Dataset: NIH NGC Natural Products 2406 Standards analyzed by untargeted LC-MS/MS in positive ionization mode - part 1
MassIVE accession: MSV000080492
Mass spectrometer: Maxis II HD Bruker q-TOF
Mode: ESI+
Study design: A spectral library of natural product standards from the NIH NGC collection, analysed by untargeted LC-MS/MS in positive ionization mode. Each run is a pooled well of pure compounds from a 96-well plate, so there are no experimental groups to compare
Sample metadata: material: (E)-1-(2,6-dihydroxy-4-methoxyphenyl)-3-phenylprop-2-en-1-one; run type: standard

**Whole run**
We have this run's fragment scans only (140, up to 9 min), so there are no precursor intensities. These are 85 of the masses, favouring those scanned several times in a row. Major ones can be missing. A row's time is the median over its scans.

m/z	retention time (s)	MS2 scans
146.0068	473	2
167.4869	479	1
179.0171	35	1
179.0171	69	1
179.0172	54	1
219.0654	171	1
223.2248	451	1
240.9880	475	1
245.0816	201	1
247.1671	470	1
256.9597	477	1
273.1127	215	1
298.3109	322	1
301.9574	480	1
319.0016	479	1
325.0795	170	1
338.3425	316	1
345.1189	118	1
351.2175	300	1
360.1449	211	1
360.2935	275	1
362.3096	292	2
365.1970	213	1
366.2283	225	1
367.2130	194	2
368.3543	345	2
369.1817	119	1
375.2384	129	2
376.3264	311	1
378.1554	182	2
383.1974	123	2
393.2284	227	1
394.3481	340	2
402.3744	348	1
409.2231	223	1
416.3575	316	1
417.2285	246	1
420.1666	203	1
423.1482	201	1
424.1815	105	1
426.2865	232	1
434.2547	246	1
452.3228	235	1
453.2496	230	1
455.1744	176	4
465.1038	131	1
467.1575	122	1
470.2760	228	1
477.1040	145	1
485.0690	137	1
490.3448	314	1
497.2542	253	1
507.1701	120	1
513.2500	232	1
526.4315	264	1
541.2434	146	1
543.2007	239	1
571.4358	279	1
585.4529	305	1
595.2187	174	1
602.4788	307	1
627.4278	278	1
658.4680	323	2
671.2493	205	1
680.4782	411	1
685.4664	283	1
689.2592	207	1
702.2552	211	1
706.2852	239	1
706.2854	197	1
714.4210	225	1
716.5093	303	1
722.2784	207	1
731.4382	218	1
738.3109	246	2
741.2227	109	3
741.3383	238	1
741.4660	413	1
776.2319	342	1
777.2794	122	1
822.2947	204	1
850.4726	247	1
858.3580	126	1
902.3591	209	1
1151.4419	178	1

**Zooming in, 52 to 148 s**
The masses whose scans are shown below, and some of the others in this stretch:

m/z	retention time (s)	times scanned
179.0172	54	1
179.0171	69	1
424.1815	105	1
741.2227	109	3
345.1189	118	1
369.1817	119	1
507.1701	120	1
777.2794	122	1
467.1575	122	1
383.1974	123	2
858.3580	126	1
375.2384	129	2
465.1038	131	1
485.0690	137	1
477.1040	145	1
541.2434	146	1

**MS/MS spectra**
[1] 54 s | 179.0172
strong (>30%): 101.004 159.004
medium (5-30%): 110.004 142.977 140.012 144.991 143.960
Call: Tentative composition C4H12NaO2S2+. This scan alone may not settle the call.
Peak formulas, by exact mass:
  m/z 101.004 C2H6NaOS+

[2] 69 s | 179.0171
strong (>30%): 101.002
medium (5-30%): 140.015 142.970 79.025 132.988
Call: Ion formula C4H12NaO2S2+; adduct and structure open. This ion alone may not settle the call.
Peak formulas, by exact mass:
  m/z 101.002 C2H6NaOS+

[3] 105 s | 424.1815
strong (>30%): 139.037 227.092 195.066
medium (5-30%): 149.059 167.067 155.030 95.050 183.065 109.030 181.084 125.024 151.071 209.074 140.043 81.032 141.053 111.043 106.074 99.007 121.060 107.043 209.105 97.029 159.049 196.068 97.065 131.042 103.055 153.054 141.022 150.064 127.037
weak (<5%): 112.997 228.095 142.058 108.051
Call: C17H30NO11+; most likely C17H26O11 as [M+NH4]+. No structure assigned.
Chance of each structure for C17H26O11 [M+NH4]+:
  Caryptoside, COC(=O)C1=COC(OC2OC(CO)C(O)C(O)C2O)C2C1CC(O)C2(C)O 0.14
  Morroniside, COC(=O)C1=COC(OC2OC(CO)C(O)C(O)C2O)C2C(C)OC(O)CC12 0.14
  not listed 0.72
Peak formulas, by exact mass:
  m/z 81.032 C5H5O+
  m/z 95.050 C6H7O+
  m/z 97.029 C5H5O2+
  m/z 97.065 C6H9O+
  m/z 99.007 C4H3O3+
  m/z 103.055 C8H7+
  m/z 109.030 C6H5O2+
  m/z 111.043 C6H7O2+
  m/z 125.024 C6H5O3+
  m/z 149.059 C9H9O2+
  m/z 153.054 C8H9O3+
  m/z 181.084 C10H13O3+
  m/z 183.065 C9H11O4+
  m/z 195.066 C10H11O4+
  m/z 227.092 C11H15O5+

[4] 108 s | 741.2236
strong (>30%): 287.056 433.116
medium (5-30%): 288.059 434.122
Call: C33H41O19+; most likely C33H40O19 as [M+H]+. No structure assigned. Class: Flavonoids.
Chance of each structure for C33H40O19 [M+H]+:
  CC1OC(Oc2cc(O)c3c(=O)c(OC4OC(C)C(O)C(O)C4OC4OC(CO)C(O)C(O)C4O)c(-c4ccc(O)cc4)oc3c2)C(O)C(O)C1O 0.13
  CC1OC(Oc2cc(O)c3c(=O)c(OC4OC(C)C(OC5OC(CO)C(O)C(O)C5O)C(O)C4O)c(-c4ccc(O)cc4)oc3c2)C(O)C(O)C1O 0.13
  Kaempferol-3-Glucoside-2''-Rhamnoside-7-Rhamnoside, CC1OC(Oc2cc(O)c3c(=O)c(OC4OC(CO)C(O)C(O)C4OC4OC(C)C(O)C(O)C4O)c(-c4ccc(O)cc4)oc3c2)C(O)C(O)C1O 0.08
  CC1OC(Oc2c(-c3ccc(O)cc3)oc3cc(OC4OC(CO)C(O)C(O)C4OC4OC(C)C(O)C(O)C4O)cc(O)c3c2=O)C(O)C(O)C1O 0.08
  not listed 0.58
Peak formulas, by exact mass:
  m/z 287.056 C15H11O6+

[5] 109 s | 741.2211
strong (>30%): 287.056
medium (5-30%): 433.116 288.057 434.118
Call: C33H41O19+; most likely C33H40O19 as [M+H]+. No structure assigned. Class: Flavonoids.
Chance of each structure for C33H40O19 [M+H]+:
  CC1OC(Oc2cc(O)c3c(=O)c(OC4OC(C)C(O)C(O)C4OC4OC(CO)C(O)C(O)C4O)c(-c4ccc(O)cc4)oc3c2)C(O)C(O)C1O 0.13
  CC1OC(Oc2cc(O)c3c(=O)c(OC4OC(C)C(OC5OC(CO)C(O)C(O)C5O)C(O)C4O)c(-c4ccc(O)cc4)oc3c2)C(O)C(O)C1O 0.13
  Kaempferol-3-Glucoside-2''-Rhamnoside-7-Rhamnoside, CC1OC(Oc2cc(O)c3c(=O)c(OC4OC(CO)C(O)C(O)C4OC4OC(C)C(O)C(O)C4O)c(-c4ccc(O)cc4)oc3c2)C(O)C(O)C1O 0.08
  CC1OC(Oc2c(-c3ccc(O)cc3)oc3cc(OC4OC(CO)C(O)C(O)C4OC4OC(C)C(O)C(O)C4O)cc(O)c3c2=O)C(O)C(O)C1O 0.08
  not listed 0.58
Peak formulas, by exact mass:
  m/z 287.056 C15H11O6+

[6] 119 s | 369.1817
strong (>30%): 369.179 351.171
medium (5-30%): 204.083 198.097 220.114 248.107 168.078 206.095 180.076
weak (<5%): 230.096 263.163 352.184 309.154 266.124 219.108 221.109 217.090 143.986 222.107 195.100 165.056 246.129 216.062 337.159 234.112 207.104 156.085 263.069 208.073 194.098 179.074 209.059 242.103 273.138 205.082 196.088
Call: C21H25N2O4+; most likely C21H24N2O4 as [M+H]+. No structure assigned.
Peak formulas, by exact mass:
  m/z 165.056 C9H9O3+
  m/z 194.098 C14H12N+
  m/z 195.100 C11H15O3+
  m/z 204.083 C15H10N+
  m/z 206.095 C15H12N+
  m/z 209.059 C14H9O2+
  m/z 220.114 C16H14N+
  m/z 221.109 C15H13N2+
  m/z 234.112 C13H16NO3+
  m/z 246.129 C18H16N+
  m/z 248.107 C17H14NO+
  m/z 273.138 C19H17N2+
  m/z 351.171 C21H23N2O3+
  m/z 369.179 C21H25N2O4+ (precursor)

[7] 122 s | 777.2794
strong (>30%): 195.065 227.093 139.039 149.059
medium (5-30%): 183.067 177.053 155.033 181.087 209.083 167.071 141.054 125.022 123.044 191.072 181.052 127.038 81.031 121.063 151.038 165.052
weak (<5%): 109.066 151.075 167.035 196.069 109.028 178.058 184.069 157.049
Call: Ion formula C34H49O20+; adduct and structure open.
Peak formulas, by exact mass:
  m/z 109.066 C7H9O+
  m/z 123.044 C7H7O2+
  m/z 125.022 C6H5O3+
  m/z 127.038 C6H7O3+
  m/z 139.039 C7H7O3+
  m/z 141.054 C7H9O3+
  m/z 149.059 C9H9O2+
  m/z 151.038 C8H7O3+
  m/z 151.075 C9H11O2+
  m/z 155.033 C7H7O4+
  m/z 167.035 C8H7O4+
  m/z 167.071 C9H11O3+
  m/z 177.053 C10H9O3+
  m/z 181.052 C9H9O4+
  m/z 181.087 C10H13O3+
  m/z 183.067 C9H11O4+
  m/z 191.072 C11H11O3+
  m/z 195.065 C10H11O4+
  m/z 209.083 C11H13O4+
  m/z 227.093 C11H15O5+

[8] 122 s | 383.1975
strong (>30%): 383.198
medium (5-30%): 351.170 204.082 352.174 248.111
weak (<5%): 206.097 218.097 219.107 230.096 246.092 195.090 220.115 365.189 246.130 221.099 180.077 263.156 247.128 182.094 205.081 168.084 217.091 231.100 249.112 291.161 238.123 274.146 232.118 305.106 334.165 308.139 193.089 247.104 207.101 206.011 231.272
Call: C22H27N2O4+; most likely C22H26N2O4 as [M+H]+. No structure assigned.
Chance of each structure for C22H26N2O4 [M+H]+:
  COC(=O)C1=C2Nc3ccccc3C23CCN2CC(C(C)OC(C)=O)C1CC23 0.39
  COC(=O)C1=C2Nc3ccccc3C23CCN2CCC1C(C(C)OC(C)=O)C23 (in silico) 0.05
  not listed 0.56
Peak formulas, by exact mass:
  m/z 195.090 C13H11N2+
  m/z 204.082 C15H10N+
  m/z 206.097 C15H12N+
  m/z 218.097 C16H12N+
  m/z 220.115 C16H14N+
  m/z 238.123 C16H16NO+
  m/z 246.130 C18H16N+
  m/z 263.156 C18H19N2+
  m/z 291.161 C17H23O4+
  m/z 351.170 C21H23N2O3+
  m/z 365.189 C22H25N2O3+
  m/z 383.198 C22H27N2O4+ (precursor)

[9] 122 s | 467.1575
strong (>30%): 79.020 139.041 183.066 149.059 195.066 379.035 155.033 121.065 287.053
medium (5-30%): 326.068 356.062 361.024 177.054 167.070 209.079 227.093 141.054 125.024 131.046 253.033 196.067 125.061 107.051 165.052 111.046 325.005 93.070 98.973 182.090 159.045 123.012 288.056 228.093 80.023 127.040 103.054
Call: C22H27O11+; most likely C22H26O11 as [M+H]+. No structure assigned. This scan alone may not settle the call.
Chance of each structure for C22H26O11 [M+H]+:
  COc1cc(C2Oc3cc(O)cc(OC4OC(CO)C(O)C(O)C4O)c3CC2O)ccc1O (in silico) 0.10
  Symplocoside, COc1cc(C2Oc3cc(OC4OC(CO)C(O)C(O)C4O)cc(O)c3CC2O)ccc1O 0.04
  not listed 0.86
Peak formulas, by exact mass:
  m/z 93.070 C7H9+
  m/z 103.054 C8H7+
  m/z 107.051 C7H7O+
  m/z 111.046 C6H7O2+
  m/z 121.065 C8H9O+
  m/z 125.024 C6H5O3+
  m/z 125.061 C7H9O2+
  m/z 127.040 C6H7O3+
  m/z 139.041 C7H7O3+
  m/z 141.054 C7H9O3+
  m/z 149.059 C9H9O2+
  m/z 155.033 C7H7O4+
  m/z 159.045 C10H7O2+
  m/z 167.070 C9H11O3+
  m/z 177.054 C10H9O3+
  m/z 183.066 C9H11O4+
  m/z 195.066 C10H11O4+
  m/z 209.079 C11H13O4+
  m/z 227.093 C11H15O5+
  m/z 253.033 C11H9O7+
  m/z 287.053 C15H11O6+

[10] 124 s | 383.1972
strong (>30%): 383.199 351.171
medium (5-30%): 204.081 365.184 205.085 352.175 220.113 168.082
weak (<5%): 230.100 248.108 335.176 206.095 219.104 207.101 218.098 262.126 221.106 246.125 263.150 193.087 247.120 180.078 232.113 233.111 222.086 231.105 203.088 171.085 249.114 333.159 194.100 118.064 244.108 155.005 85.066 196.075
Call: C22H27N2O4+; most likely C22H26N2O4 as [M+H]+. No structure assigned.
Peak formulas, by exact mass:
  m/z 85.066 C5H9O+
  m/z 118.064 C8H8N+
  m/z 168.082 C12H10N+
  m/z 193.087 C11H13O3+
  m/z 196.075 C13H10NO+
  m/z 204.081 C15H10N+
  m/z 205.085 C12H13O3+
  m/z 206.095 C15H12N+
  m/z 207.101 C12H15O3+
  m/z 218.098 C16H12N+
  m/z 220.113 C16H14N+
  m/z 221.106 C15H13N2+
  m/z 232.113 C17H14N+
  m/z 248.108 C17H14NO+
  m/z 333.159 C21H21N2O2+
  m/z 335.176 C21H23N2O2+
  m/z 351.171 C21H23N2O3+
  m/z 365.184 C22H25N2O3+
  m/z 383.199 C22H27N2O4+ (precursor)

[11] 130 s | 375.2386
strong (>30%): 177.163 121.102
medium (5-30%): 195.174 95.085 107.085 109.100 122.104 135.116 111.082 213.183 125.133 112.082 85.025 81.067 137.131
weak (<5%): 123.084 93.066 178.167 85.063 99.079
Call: Tentatively Tsangane L 3-glucoside, CC1=C(CCC(C)O)C(C)(C)CC(OC2OC(CO)C(O)C(O)C2O)C1 or a related isomer (C19H34O7, [M+H]+).
Chance of each structure for C19H34O7 [M+H]+:
  Tsangane L 3-glucoside, CC1=C(CCC(C)O)C(C)(C)CC(OC2OC(CO)C(O)C(O)C2O)C1 0.33
  CC1=C(CCC(C)OC2OC(CO)C(O)C(O)C2O)C(C)(C)CC(O)C1 0.12
  not listed 0.55
Peak formulas, by exact mass:
  m/z 95.085 C7H11+
  m/z 107.085 C8H11+
  m/z 109.100 C8H13+
  m/z 111.082 C7H11O+
  m/z 121.102 C9H13+
  m/z 125.133 C9H17+
  m/z 135.116 C10H15+
  m/z 177.163 C13H21+
  m/z 195.174 C13H23O+
  m/z 213.183 C13H25O2+

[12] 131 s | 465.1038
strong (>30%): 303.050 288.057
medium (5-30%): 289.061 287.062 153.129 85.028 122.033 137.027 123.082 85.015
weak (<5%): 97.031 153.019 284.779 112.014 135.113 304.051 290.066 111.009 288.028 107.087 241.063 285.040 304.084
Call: Ion formula C21H21O12+; adduct and structure open. Class: Flavonoids.
Peak formulas, by exact mass:
  m/z 85.028 C4H5O2+
  m/z 123.082 C8H11O+
  m/z 153.019 C7H5O4+
  m/z 303.050 C15H11O7+

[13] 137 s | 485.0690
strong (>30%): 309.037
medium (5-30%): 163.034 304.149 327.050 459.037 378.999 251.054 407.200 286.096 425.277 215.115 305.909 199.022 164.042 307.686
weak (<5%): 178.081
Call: Tentative composition C21H18NaO12+.
Chance of each structure for C21H18O12 [M+Na]+:
  Kaempferol 3-glucuronide, O=C(O)C1OC(Oc2c(-c3ccc(O)cc3)oc3cc(O)cc(O)c3c2=O)C(O)C(O)C1O 0.11
  O=C(O)C1OC(Oc2c(-c3ccc(O)c(O)c3)oc3cccc(O)c3c2=O)C(O)C(O)C1O 0.05
  not listed 0.84
Peak formulas, by exact mass:
  m/z 309.037 C15H10NaO6+

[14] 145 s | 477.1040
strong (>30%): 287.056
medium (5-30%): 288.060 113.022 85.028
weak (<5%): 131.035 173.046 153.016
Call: C22H21O12+; most likely C22H20O12 as [M+H]+. No structure assigned.
Chance of each structure for C22H20O12 [M+H]+:
  O=C(O)CC1OC(Oc2c(-c3ccc(O)cc3)oc3cc(O)cc(O)c3c2=O)C(O)C(O)C1O 0.16
  not listed 0.84
Peak formulas, by exact mass:
  m/z 85.028 C4H5O2+
  m/z 113.022 C5H5O3+
  m/z 131.035 C5H7O4+
  m/z 287.056 C15H11O6+

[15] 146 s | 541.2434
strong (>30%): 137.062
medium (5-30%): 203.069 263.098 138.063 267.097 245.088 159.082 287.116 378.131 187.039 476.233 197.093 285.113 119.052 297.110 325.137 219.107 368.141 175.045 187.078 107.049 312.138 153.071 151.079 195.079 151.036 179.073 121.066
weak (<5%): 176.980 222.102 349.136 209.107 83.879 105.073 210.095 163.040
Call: Ion formula C30H37O9+; adduct and structure open. This scan alone may not settle the call. Some main peaks are unassigned, so the spectrum may be mixed.

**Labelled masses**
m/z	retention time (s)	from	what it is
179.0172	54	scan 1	tentatively C4H12NaO2S2+
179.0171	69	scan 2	probably C4H12NaO2S2+
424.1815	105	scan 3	probably C17H26O11 [M+NH4]+
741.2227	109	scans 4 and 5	probably C33H40O19 [M+H]+
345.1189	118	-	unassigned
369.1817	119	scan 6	probably C21H24N2O4 [M+H]+
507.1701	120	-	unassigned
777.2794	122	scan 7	C34H49O20+
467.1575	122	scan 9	probably C22H26O11 [M+H]+
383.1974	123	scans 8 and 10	probably C22H26N2O4 [M+H]+
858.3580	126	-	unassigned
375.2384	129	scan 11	tentatively Tsangane L 3-glucoside or an isomer, C19H34O7 [M+H]+
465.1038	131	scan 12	C21H21O12+
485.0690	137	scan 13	tentatively C21H18NaO12+
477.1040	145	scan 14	probably C22H20O12 [M+H]+
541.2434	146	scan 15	probably C30H37O9+ (the spectrum may be mixed)